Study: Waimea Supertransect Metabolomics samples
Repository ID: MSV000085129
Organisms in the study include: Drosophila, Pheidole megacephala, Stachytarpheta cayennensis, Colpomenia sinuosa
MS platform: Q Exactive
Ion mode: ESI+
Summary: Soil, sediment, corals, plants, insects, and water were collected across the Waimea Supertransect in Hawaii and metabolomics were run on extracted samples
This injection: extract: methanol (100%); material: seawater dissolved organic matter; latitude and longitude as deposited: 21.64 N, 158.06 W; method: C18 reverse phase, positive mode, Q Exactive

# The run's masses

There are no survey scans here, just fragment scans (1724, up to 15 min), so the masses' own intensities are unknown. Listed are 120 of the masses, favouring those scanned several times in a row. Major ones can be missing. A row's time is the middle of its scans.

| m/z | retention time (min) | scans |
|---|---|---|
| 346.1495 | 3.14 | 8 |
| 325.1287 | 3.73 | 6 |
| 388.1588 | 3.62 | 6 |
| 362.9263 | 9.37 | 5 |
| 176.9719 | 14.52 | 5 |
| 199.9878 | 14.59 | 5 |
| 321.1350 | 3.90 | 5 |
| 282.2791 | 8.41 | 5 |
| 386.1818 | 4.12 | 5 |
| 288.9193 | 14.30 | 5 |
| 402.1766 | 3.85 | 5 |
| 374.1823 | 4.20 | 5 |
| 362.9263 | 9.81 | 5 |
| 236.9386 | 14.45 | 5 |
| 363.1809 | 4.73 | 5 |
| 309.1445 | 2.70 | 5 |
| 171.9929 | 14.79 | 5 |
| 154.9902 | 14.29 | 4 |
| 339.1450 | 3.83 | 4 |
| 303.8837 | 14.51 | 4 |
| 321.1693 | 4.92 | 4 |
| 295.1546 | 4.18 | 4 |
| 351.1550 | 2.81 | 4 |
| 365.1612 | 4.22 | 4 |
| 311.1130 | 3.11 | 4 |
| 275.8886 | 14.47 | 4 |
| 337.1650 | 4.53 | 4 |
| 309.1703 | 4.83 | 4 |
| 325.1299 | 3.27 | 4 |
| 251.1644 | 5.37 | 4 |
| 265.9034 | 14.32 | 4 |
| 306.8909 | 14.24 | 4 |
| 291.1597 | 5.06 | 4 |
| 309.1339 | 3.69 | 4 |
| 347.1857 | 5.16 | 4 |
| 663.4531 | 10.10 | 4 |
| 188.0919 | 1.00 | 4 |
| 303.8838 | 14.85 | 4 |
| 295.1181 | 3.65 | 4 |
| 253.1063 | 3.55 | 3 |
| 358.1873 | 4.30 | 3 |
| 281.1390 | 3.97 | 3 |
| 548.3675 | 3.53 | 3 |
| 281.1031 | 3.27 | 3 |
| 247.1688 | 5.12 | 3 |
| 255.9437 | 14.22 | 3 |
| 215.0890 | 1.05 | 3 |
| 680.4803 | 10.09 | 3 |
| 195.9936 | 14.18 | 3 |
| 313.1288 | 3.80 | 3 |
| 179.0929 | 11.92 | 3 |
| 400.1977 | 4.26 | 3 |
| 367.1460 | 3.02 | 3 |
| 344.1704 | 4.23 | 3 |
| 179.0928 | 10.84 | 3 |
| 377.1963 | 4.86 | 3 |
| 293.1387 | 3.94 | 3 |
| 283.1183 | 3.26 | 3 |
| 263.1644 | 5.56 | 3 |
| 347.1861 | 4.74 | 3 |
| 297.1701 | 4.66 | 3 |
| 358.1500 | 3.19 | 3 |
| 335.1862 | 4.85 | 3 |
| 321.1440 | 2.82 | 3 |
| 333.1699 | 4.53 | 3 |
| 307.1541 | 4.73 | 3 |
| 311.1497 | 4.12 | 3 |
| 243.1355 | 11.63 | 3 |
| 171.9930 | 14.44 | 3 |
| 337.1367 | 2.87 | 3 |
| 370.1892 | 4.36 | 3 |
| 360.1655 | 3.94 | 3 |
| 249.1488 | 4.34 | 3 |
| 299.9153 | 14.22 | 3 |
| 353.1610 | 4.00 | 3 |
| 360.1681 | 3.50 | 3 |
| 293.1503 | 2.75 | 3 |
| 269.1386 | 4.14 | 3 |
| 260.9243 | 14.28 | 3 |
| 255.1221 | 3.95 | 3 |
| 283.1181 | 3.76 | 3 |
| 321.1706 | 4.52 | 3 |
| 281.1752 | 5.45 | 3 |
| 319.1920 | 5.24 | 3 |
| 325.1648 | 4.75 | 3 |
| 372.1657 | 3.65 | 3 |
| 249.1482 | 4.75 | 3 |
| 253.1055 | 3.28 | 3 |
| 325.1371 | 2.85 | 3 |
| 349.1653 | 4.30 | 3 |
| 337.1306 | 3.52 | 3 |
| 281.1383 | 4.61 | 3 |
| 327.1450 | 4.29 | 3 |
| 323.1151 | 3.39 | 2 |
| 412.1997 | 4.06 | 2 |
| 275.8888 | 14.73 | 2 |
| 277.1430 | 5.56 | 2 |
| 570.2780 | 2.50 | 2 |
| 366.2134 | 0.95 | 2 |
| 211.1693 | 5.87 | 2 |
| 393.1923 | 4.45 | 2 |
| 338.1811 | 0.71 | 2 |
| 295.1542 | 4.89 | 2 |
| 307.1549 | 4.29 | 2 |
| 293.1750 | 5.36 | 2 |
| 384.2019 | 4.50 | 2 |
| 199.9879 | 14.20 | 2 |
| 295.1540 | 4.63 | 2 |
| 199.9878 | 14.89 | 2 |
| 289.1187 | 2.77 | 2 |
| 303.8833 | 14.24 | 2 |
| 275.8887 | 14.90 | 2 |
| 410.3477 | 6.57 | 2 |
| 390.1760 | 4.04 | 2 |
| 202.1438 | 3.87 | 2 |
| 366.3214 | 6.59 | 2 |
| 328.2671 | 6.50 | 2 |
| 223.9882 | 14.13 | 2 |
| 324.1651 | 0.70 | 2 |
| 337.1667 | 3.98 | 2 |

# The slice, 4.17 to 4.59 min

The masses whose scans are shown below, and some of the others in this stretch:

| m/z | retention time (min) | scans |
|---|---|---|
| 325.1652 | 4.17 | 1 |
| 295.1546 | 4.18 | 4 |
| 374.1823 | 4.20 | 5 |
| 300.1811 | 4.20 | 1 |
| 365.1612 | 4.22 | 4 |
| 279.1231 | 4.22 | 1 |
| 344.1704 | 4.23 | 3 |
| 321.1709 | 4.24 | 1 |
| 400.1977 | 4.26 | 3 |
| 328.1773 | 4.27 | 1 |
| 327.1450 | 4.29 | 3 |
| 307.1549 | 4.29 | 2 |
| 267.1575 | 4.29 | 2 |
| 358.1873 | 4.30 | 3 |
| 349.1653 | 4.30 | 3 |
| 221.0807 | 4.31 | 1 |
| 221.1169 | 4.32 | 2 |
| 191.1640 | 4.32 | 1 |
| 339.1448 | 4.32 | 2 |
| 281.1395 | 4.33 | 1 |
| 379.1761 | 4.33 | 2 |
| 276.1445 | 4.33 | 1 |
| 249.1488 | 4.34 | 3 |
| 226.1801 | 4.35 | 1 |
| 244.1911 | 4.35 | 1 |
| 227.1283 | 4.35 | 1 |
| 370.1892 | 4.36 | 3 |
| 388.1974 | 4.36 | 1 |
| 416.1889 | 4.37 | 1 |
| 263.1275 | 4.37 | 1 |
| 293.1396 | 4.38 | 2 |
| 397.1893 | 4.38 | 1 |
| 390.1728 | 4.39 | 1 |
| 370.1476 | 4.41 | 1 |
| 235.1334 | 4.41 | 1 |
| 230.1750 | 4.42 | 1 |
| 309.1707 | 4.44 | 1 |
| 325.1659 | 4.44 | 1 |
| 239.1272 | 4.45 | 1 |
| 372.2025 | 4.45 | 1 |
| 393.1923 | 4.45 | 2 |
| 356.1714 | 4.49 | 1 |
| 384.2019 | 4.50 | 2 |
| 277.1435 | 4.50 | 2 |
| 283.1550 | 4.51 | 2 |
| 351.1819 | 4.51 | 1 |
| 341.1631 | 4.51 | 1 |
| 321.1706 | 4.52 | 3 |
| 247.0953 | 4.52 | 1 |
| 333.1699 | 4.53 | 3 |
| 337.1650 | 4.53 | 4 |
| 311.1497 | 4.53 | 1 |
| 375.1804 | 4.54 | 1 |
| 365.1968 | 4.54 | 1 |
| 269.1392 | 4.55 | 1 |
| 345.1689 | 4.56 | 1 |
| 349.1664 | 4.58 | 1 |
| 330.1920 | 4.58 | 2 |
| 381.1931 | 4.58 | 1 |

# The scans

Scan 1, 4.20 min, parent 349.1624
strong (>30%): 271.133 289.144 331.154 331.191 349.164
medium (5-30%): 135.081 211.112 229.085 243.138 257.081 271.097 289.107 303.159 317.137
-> Composition C19H25O6+; not identified further.
Assigned peaks: 135.081 C9H11O+ | 211.112 C15H15O+ | 229.085 C14H13O3+ | 243.138 C16H19O2+ | 271.097 C16H15O4+ | 271.133 C17H19O3+ loss of C2H6O3 | 289.107 C16H17O5+ loss of C3H8O | 289.144 C17H21O4+ loss of C2H4O2 | 303.159 C18H23O4+ loss of CH2O2 | 331.154 C19H23O5+ loss of H2O | 349.164 C19H25O6+ precursor

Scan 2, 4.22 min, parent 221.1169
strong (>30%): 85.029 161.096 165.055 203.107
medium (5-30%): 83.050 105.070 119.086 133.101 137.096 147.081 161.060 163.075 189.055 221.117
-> Composition C13H17O3+; not identified further.
Assigned peaks: 83.050 C5H7O+ | 85.029 C4H5O2+ | 105.070 C8H9+ | 119.086 C9H11+ | 133.101 C10H13+ loss of C3H4O3 | 137.096 C9H13O+ loss of C4H4O2 | 147.081 C10H11O+ loss of C3H6O2 | 161.060 C10H9O2+ loss of C3H8O | 161.096 C11H13O+ loss of C2H4O2 | 163.075 C10H11O2+ loss of C3H6O | 165.055 C9H9O3+ loss of C4H8 | 203.107 C13H15O2+ loss of H2O | 221.117 C13H17O3+ precursor

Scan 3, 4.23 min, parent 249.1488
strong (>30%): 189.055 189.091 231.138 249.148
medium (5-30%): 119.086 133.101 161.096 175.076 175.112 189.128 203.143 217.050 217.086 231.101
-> Composition C15H21O3+; not identified further.
Assigned peaks: 119.086 C9H11+ | 133.101 C10H13+ | 161.096 C11H13O+ loss of C4H8O2 | 175.076 C11H11O2+ loss of C4H10O | 175.112 C12H15O+ loss of C3H6O2 | 189.091 C12H13O2+ loss of C3H8O | 189.128 C13H17O+ loss of C2H4O2 | 203.143 C14H19O+ loss of CH2O2 | 231.138 C15H19O2+ loss of H2O | 249.148 C15H21O3+ precursor

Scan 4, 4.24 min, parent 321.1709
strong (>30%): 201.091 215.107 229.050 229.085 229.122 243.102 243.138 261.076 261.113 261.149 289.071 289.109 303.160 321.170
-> Composition C18H25O5+; not identified further.
Assigned peaks: 201.091 C13H13O2+ | 215.107 C14H15O2+ | 229.122 C15H17O2+ loss of C3H8O3 | 243.102 C15H15O3+ | 243.138 C16H19O2+ loss of C2H6O3 | 261.113 C15H17O4+ loss of C3H8O | 261.149 C16H21O3+ loss of C2H4O2 | 303.160 C18H23O4+ loss of H2O | 321.170 C18H25O5+ precursor

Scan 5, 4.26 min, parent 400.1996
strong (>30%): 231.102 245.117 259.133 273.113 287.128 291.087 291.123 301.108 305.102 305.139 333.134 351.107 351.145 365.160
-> C19H30NO8+; most likely C19H26O8 as [M+NH4]+. No structure assigned.
Assigned peaks: 259.133 C16H19O3+ | 273.113 C16H17O4+ | 287.128 C17H19O4+ | 291.123 C16H19O5+ | 301.108 C17H17O5+ | 305.102 C16H17O6+ | 305.139 C17H21O5+ | 333.134 C18H21O6+ | 351.145 C18H23O7+ | 365.160 C19H25O7+ loss of H2O + NH3

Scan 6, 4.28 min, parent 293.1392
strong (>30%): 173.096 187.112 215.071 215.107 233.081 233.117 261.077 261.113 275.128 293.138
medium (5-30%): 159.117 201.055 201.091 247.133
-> Composition C16H21O5+; not identified further.
Assigned peaks: 159.117 C12H15+ | 173.096 C12H13O+ | 187.112 C13H15O+ | 201.091 C13H13O2+ loss of C3H8O3 | 215.071 C13H11O3+ | 215.107 C14H15O2+ loss of C2H6O3 | 233.081 C13H13O4+ loss of C3H8O | 233.117 C14H17O3+ loss of C2H4O2 | 247.133 C15H19O3+ loss of CH2O2 | 261.113 C15H17O4+ loss of CH4O | 275.128 C16H19O4+ loss of H2O | 293.138 C16H21O5+ precursor

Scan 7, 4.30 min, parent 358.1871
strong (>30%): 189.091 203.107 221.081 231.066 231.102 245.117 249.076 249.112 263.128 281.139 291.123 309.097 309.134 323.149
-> Composition C17H28NO7+; not identified further. Likely class: Prenol lipids.
Assigned peaks: 189.091 C12H13O2+ | 231.102 C14H15O3+ | 245.117 C15H17O3+ | 249.112 C14H17O4+ | 263.128 C15H19O4+ | 281.139 C15H21O5+ loss of C2H7NO2 | 291.123 C16H19O5+ | 309.134 C16H21O6+ | 323.149 C17H23O6+ loss of H2O + NH3

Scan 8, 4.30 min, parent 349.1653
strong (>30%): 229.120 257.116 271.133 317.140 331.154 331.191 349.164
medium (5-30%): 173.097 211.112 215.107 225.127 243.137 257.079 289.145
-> Composition C19H25O6+; not identified further.
Assigned peaks: 173.097 C12H13O+ | 211.112 C15H15O+ | 215.107 C14H15O2+ | 225.127 C16H17O+ | 243.137 C16H19O2+ | 271.133 C17H19O3+ loss of C2H6O3 | 289.145 C17H21O4+ loss of C2H4O2 | 317.140 C18H21O5+ loss of CH4O | 331.154 C19H23O5+ loss of H2O | 349.164 C19H25O6+ precursor

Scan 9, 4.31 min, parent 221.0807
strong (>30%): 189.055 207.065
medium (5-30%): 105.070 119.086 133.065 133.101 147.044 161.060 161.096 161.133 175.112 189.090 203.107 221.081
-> Composition C12H13O4+; not identified further.
Assigned peaks: 105.070 C8H9+ | 119.086 C9H11+ | 133.065 C9H9O+ loss of C3H4O3 | 133.101 C10H13+ loss of C2O4 | 147.044 C9H7O2+ loss of C3H6O2 | 161.060 C10H9O2+ loss of C2H4O2 | 189.055 C11H9O3+ loss of CH4O | 207.065 C11H11O4+ loss of CH2 | 221.081 C12H13O4+ precursor

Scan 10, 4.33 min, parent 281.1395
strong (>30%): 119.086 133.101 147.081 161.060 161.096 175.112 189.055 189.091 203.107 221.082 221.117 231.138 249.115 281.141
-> Composition C15H21O5+; not identified further.
Assigned peaks: 119.086 C9H11+ | 133.101 C10H13+ | 147.081 C10H11O+ | 161.060 C10H9O2+ | 161.096 C11H13O+ | 175.112 C12H15O+ | 189.091 C12H13O2+ loss of C3H8O3 | 203.107 C13H15O2+ loss of C2H6O3 | 221.082 C12H13O4+ loss of C3H8O | 221.117 C13H17O3+ loss of C2H4O2 | 249.115 C14H17O4+ loss of CH4O | 281.141 C15H21O5+ precursor

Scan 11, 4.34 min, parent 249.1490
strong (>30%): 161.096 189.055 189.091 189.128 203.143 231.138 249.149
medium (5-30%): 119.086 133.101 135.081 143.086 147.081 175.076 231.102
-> Composition C15H21O3+; not identified further.
Assigned peaks: 119.086 C9H11+ | 133.101 C10H13+ | 135.081 C9H11O+ | 143.086 C11H11+ | 147.081 C10H11O+ | 161.096 C11H13O+ loss of C4H8O2 | 175.076 C11H11O2+ loss of C4H10O | 189.091 C12H13O2+ loss of C3H8O | 189.128 C13H17O+ loss of C2H4O2 | 203.143 C14H19O+ loss of CH2O2 | 231.138 C15H19O2+ loss of H2O | 249.149 C15H21O3+ precursor

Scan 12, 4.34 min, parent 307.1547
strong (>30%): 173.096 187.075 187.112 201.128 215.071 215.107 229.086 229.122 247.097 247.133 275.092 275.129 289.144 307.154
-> Composition C17H23O5+; not identified further.
Assigned peaks: 173.096 C12H13O+ | 187.075 C12H11O2+ | 187.112 C13H15O+ | 201.128 C14H17O+ | 215.107 C14H15O2+ loss of C3H8O3 | 229.086 C14H13O3+ | 229.122 C15H17O2+ loss of C2H6O3 | 247.097 C14H15O4+ loss of C3H8O | 247.133 C15H19O3+ loss of C2H4O2 | 275.129 C16H19O4+ loss of CH4O | 289.144 C17H21O4+ loss of H2O | 307.154 C17H23O5+ precursor

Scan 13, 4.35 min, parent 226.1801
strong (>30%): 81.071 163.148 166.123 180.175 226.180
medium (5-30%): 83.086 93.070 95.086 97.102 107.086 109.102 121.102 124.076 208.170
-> Composition C13H24NO2+; not identified further.
Assigned peaks: 81.071 C6H9+ | 83.086 C6H11+ | 93.070 C7H9+ | 95.086 C7H11+ | 97.102 C7H13+ | 107.086 C8H11+ | 109.102 C8H13+ | 121.102 C9H13+ | 124.076 C7H10NO+ | 163.148 C12H19+ loss of CH5NO2 | 166.123 C10H16NO+ loss of C3H8O | 180.175 C12H22N+ loss of CH2O2 | 208.170 C13H22NO+ loss of H2O | 226.180 C13H24NO2+ precursor

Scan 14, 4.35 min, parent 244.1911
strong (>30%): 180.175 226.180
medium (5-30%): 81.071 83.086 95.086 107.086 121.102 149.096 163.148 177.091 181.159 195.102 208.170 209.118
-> C13H26NO3+; most likely C13H25NO3 as [M+H]+. No structure assigned. Likely class: Fatty Acyls.
Candidates for C13H25NO3 [M+H]+, with the chance of each: 0.21 13-amino-13-oxotridecanoic acid, NC(=O)CCCCCCCCCCCC(=O)O (in silico) | 0.79 none of these
Assigned peaks: 81.071 C6H9+ | 83.086 C6H11+ | 95.086 C7H11+ | 107.086 C8H11+ | 121.102 C9H13+ | 149.096 C10H13O+ | 163.148 C12H19+ | 180.175 C12H22N+ loss of CH2O2 + H2O | 181.159 C12H21O+ loss of CH5NO2 | 208.170 C13H22NO+ loss of 2 H2O | 226.180 C13H24NO2+ loss of H2O

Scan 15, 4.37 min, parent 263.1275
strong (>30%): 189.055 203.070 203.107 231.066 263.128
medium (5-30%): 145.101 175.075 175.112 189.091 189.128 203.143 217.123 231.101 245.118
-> Composition C15H19O4+; not identified further.
Assigned peaks: 145.101 C11H13+ | 175.075 C11H11O2+ loss of C4H8O2 | 175.112 C12H15O+ loss of C3H4O3 | 189.055 C11H9O3+ loss of C4H10O | 189.091 C12H13O2+ loss of C3H6O2 | 189.128 C13H17O+ loss of C2H2O3 | 203.070 C12H11O3+ loss of C3H8O | 203.107 C13H15O2+ loss of C2H4O2 | 217.123 C14H17O2+ loss of CH2O2 | 231.101 C14H15O3+ loss of CH4O | 245.118 C15H17O3+ loss of H2O | 263.128 C15H19O4+ precursor

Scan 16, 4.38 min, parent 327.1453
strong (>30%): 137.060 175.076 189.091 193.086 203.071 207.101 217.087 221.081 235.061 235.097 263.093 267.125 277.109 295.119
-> C16H23O7+; most likely C16H22O7 as [M+H]+. No structure assigned.
Assigned peaks: 137.060 C8H9O2+ | 175.076 C11H11O2+ | 189.091 C12H13O2+ | 193.086 C11H13O3+ | 207.101 C12H15O3+ | 217.087 C13H13O3+ | 221.081 C12H13O4+ | 235.097 C13H15O4+ loss of C3H8O3 | 263.093 C14H15O5+ | 267.125 C14H19O5+ loss of C2H4O2 | 277.109 C15H17O5+ | 295.119 C15H19O6+ loss of CH4O

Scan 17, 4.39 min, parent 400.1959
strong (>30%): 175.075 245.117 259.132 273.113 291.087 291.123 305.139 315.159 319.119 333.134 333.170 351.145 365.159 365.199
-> C19H30NO8+; most likely C19H26O8 as [M+NH4]+. No structure assigned.
Assigned peaks: 175.075 C11H11O2+ | 273.113 C16H17O4+ | 291.123 C16H19O5+ | 305.139 C17H21O5+ | 319.119 C17H19O6+ | 333.134 C18H21O6+ | 351.145 C18H23O7+ | 365.159 C19H25O7+ loss of H2O + NH3

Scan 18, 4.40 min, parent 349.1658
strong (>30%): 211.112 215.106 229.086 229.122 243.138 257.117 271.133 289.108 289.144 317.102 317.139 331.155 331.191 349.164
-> Composition C19H25O6+; not identified further.
Assigned peaks: 211.112 C15H15O+ | 215.106 C14H15O2+ | 229.086 C14H13O3+ | 229.122 C15H17O2+ | 243.138 C16H19O2+ | 257.117 C16H17O3+ loss of C3H8O3 | 271.133 C17H19O3+ loss of C2H6O3 | 289.108 C16H17O5+ loss of C3H8O | 289.144 C17H21O4+ loss of C2H4O2 | 317.139 C18H21O5+ loss of CH4O | 331.155 C19H23O5+ loss of H2O | 349.164 C19H25O6+ precursor

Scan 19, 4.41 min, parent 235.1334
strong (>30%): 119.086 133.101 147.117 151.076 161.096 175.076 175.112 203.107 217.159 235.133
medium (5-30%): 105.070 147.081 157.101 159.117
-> Composition C14H19O3+; not identified further.
Assigned peaks: 105.070 C8H9+ | 119.086 C9H11+ | 133.101 C10H13+ | 147.081 C10H11O+ loss of C4H8O2 | 147.117 C11H15+ loss of C3H4O3 | 151.076 C9H11O2+ loss of C5H8O | 157.101 C12H13+ loss of C2H6O3 | 159.117 C12H15+ loss of C2H4O3 | 161.096 C11H13O+ loss of C3H6O2 | 175.076 C11H11O2+ loss of C3H8O | 175.112 C12H15O+ loss of C2H4O2 | 203.107 C13H15O2+ loss of CH4O | 235.133 C14H19O3+ precursor

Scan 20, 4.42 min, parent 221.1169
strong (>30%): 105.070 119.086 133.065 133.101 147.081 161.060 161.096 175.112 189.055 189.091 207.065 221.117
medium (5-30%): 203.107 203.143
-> Composition C13H17O3+; not identified further.
Assigned peaks: 105.070 C8H9+ | 119.086 C9H11+ | 133.065 C9H9O+ loss of C4H8O2 | 133.101 C10H13+ loss of C3H4O3 | 147.081 C10H11O+ loss of C3H6O2 | 161.060 C10H9O2+ loss of C3H8O | 161.096 C11H13O+ loss of C2H4O2 | 175.112 C12H15O+ loss of CH2O2 | 189.091 C12H13O2+ loss of CH4O | 203.107 C13H15O2+ loss of H2O | 221.117 C13H17O3+ precursor

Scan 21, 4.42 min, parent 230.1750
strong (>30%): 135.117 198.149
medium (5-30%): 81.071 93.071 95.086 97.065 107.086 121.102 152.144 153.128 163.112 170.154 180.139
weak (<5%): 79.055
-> C12H24NO3+; most likely C12H23NO3 as [M+H]+. No structure assigned. Likely class: Fatty Acyls.
Assigned peaks: 79.055 C6H7+ | 81.071 C6H9+ | 93.071 C7H9+ | 95.086 C7H11+ | 97.065 C6H9O+ | 107.086 C8H11+ | 121.102 C9H13+ | 135.117 C10H15+ | 152.144 C10H18N+ loss of C2H6O3 | 153.128 C10H17O+ loss of C2H7NO2 | 163.112 C11H15O+ | 170.154 C10H20NO+ loss of C2H4O2 | 180.139 C11H18NO+ | 198.149 C11H20NO2+ loss of CH4O

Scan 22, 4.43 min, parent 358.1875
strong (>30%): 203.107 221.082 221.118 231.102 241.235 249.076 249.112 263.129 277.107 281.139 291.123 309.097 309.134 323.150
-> C17H28NO7+; most likely C17H24O7 as [M+NH4]+. No structure assigned.
Assigned peaks: 221.118 C13H17O3+ | 231.102 C14H15O3+ | 249.112 C14H17O4+ | 263.129 C15H19O4+ | 277.107 C15H17O5+ | 281.139 C15H21O5+ loss of C2H7NO2 | 291.123 C16H19O5+ | 309.134 C16H21O6+ | 323.150 C17H23O6+ loss of H2O + NH3

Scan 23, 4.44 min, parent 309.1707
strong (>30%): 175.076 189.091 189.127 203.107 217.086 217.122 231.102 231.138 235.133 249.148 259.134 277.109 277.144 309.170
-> Composition C17H25O5+; not identified further.
Assigned peaks: 175.076 C11H11O2+ | 189.091 C12H13O2+ | 189.127 C13H17O+ | 203.107 C13H15O2+ | 217.122 C14H17O2+ loss of C3H8O3 | 231.102 C14H15O3+ | 231.138 C15H19O2+ loss of C2H6O3 | 235.133 C14H19O3+ loss of C3H6O2 | 249.148 C15H21O3+ loss of C2H4O2 | 259.134 C16H19O3+ | 277.144 C16H21O4+ loss of CH4O | 309.170 C17H25O5+ precursor

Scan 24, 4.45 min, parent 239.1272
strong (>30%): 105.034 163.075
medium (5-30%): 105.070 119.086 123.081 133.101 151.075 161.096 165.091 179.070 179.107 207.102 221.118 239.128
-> Composition C13H19O4+; not identified further. Likely class: Benzene and substituted derivatives.
Assigned peaks: 105.034 C7H5O+ | 105.070 C8H9+ | 119.086 C9H11+ | 123.081 C8H11O+ | 133.101 C10H13+ | 151.075 C9H11O2+ loss of C4H8O2 | 161.096 C11H13O+ loss of C2H6O3 | 163.075 C10H11O2+ loss of C3H8O2 | 165.091 C10H13O2+ loss of C3H6O2 | 179.070 C10H11O3+ loss of C3H8O | 179.107 C11H15O2+ loss of C2H4O2 | 207.102 C12H15O3+ loss of CH4O | 221.118 C13H17O3+ loss of H2O | 239.128 C13H19O4+ precursor

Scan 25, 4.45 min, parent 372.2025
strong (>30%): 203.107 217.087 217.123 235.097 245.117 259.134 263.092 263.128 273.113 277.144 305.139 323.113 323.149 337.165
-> C18H30NO7+; most likely C18H26O7 as [M+NH4]+. No structure assigned. Likely class: Prenol lipids.
Assigned peaks: 203.107 C13H15O2+ | 245.117 C15H17O3+ | 259.134 C16H19O3+ | 263.128 C15H19O4+ | 273.113 C16H17O4+ | 277.144 C16H21O4+ | 305.139 C17H21O5+ | 323.149 C17H23O6+ | 337.165 C18H25O6+ loss of H2O + NH3

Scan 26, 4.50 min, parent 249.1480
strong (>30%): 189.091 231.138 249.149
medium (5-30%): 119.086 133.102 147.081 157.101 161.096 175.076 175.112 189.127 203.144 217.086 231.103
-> Composition C15H21O3+; not identified further.
Assigned peaks: 119.086 C9H11+ | 133.102 C10H13+ | 147.081 C10H11O+ | 157.101 C12H13+ loss of C3H8O3 | 161.096 C11H13O+ loss of C4H8O2 | 175.076 C11H11O2+ loss of C4H10O | 175.112 C12H15O+ loss of C3H6O2 | 189.091 C12H13O2+ loss of C3H8O | 189.127 C13H17O+ loss of C2H4O2 | 203.144 C14H19O+ loss of CH2O2 | 231.138 C15H19O2+ loss of H2O | 249.149 C15H21O3+ precursor

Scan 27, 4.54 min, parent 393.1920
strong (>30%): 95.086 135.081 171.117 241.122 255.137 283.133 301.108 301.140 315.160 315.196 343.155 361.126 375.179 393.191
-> Tentative composition C21H29O7+.
Assigned peaks: 95.086 C7H11+ | 135.081 C9H11O+ | 171.117 C13H15+ | 241.122 C16H17O2+ | 283.133 C18H19O3+ | 315.160 C19H23O4+ loss of C2H6O3 | 315.196 C20H27O3+ loss of CH2O4 | 343.155 C20H23O5+ | 393.191 C21H29O7+ precursor

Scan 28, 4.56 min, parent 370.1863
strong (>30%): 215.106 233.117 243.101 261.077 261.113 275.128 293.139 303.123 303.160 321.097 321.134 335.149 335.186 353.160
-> C18H28NO7+; most likely C18H24O7 as [M+NH4]+. No structure assigned.
Assigned peaks: 233.117 C14H17O3+ | 243.101 C15H15O3+ | 261.113 C15H17O4+ | 275.128 C16H19O4+ | 293.139 C16H21O5+ loss of C2H7NO2 | 303.123 C17H19O5+ | 321.134 C17H21O6+ | 335.149 C18H23O6+ loss of H2O + NH3 | 353.160 C18H25O7+ loss of NH3

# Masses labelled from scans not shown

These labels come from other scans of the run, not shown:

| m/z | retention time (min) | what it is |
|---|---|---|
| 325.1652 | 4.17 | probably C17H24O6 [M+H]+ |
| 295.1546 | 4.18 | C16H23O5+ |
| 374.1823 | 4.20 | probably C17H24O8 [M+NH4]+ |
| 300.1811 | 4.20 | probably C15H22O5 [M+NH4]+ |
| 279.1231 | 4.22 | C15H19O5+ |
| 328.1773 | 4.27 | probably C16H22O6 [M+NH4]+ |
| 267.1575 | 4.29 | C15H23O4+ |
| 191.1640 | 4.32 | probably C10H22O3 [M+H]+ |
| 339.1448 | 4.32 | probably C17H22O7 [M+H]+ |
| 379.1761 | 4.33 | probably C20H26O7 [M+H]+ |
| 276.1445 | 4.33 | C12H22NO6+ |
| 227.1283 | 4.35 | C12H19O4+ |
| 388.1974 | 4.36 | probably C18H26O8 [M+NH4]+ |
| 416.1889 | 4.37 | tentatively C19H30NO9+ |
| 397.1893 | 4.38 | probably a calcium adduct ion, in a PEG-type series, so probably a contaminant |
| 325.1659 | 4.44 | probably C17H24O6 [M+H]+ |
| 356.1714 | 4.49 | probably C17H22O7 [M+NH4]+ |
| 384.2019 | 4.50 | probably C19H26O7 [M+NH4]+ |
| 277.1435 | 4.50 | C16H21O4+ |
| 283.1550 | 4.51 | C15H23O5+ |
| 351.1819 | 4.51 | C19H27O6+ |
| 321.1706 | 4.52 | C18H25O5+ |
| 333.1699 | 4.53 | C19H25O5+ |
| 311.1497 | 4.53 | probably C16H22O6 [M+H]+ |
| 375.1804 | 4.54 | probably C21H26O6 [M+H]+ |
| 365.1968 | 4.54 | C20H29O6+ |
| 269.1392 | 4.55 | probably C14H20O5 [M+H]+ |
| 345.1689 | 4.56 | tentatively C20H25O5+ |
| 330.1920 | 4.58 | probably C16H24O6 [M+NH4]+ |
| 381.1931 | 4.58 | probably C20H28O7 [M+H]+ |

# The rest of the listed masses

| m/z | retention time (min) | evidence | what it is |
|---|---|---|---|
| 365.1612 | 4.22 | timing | probably [M+H-H2O]+ of the molecule that gives 400.1977 (C19H26O8) |
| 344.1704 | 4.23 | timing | probably [M+NH4]+ of the molecule that gives 327.1450 (C16H22O7) |
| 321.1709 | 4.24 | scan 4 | C18H25O5+ |
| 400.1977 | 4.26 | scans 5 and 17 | probably C19H26O8 [M+NH4]+ |
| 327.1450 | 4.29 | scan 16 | probably C16H22O7 [M+H]+ |
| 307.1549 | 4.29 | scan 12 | C17H23O5+ |
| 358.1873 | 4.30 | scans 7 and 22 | probably C17H24O7 [M+NH4]+ |
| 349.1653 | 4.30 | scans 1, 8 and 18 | C19H25O6+ |
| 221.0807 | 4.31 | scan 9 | C12H13O4+, in a PEG-type series, so probably a contaminant |
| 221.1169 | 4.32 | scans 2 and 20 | C13H17O3+ |
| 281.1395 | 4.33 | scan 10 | C15H21O5+ |
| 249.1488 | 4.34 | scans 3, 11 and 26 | C15H21O3+ |
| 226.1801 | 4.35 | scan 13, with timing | probably [M+H-H2O]+ of the molecule that gives 244.1911 (C13H25NO3) |
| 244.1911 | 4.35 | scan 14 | probably C13H25NO3 [M+H]+ |
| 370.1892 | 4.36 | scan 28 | probably C18H24O7 [M+NH4]+ |
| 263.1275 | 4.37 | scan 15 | C15H19O4+ |
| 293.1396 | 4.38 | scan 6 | C16H21O5+ |
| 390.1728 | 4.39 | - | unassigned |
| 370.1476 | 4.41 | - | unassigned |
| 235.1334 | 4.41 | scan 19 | C14H19O3+ |
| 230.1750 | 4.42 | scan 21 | probably C12H23NO3 [M+H]+ |
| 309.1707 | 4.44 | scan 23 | C17H25O5+ |
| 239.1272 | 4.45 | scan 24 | C13H19O4+ |
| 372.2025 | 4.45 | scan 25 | probably C18H26O7 [M+NH4]+ |
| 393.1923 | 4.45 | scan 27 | tentatively C21H29O7+ |
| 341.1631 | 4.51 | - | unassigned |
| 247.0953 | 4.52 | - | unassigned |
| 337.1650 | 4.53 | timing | probably [M+H-H2O]+ of the molecule that gives 372.2025 (C18H26O7) |
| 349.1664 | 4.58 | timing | probably [M+H-H2O]+ of the molecule that gives 384.2019 (C19H26O7) |

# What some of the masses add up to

- At 4.26 min, 2 masses probably come from one molecule, C19H26O8: 400.1977 [M+NH4]+ and 365.1612 [M+H-H2O]+.
- At 4.29 min, 2 masses probably come from one molecule, C16H22O7: 327.1450 [M+H]+ and 344.1704 [M+NH4]+.
- At 4.35 min, 2 masses probably come from one molecule, C13H25NO3: 244.1911 [M+H]+ and 226.1801 [M+H-H2O]+.
- At 4.45 min, 2 masses probably come from one molecule, C18H26O7: 372.2025 [M+NH4]+ and 337.1650 [M+H-H2O]+.
- At 4.50 min, 2 masses probably come from one molecule, C19H26O7: 384.2019 [M+NH4]+ and 349.1664 [M+H-H2O]+.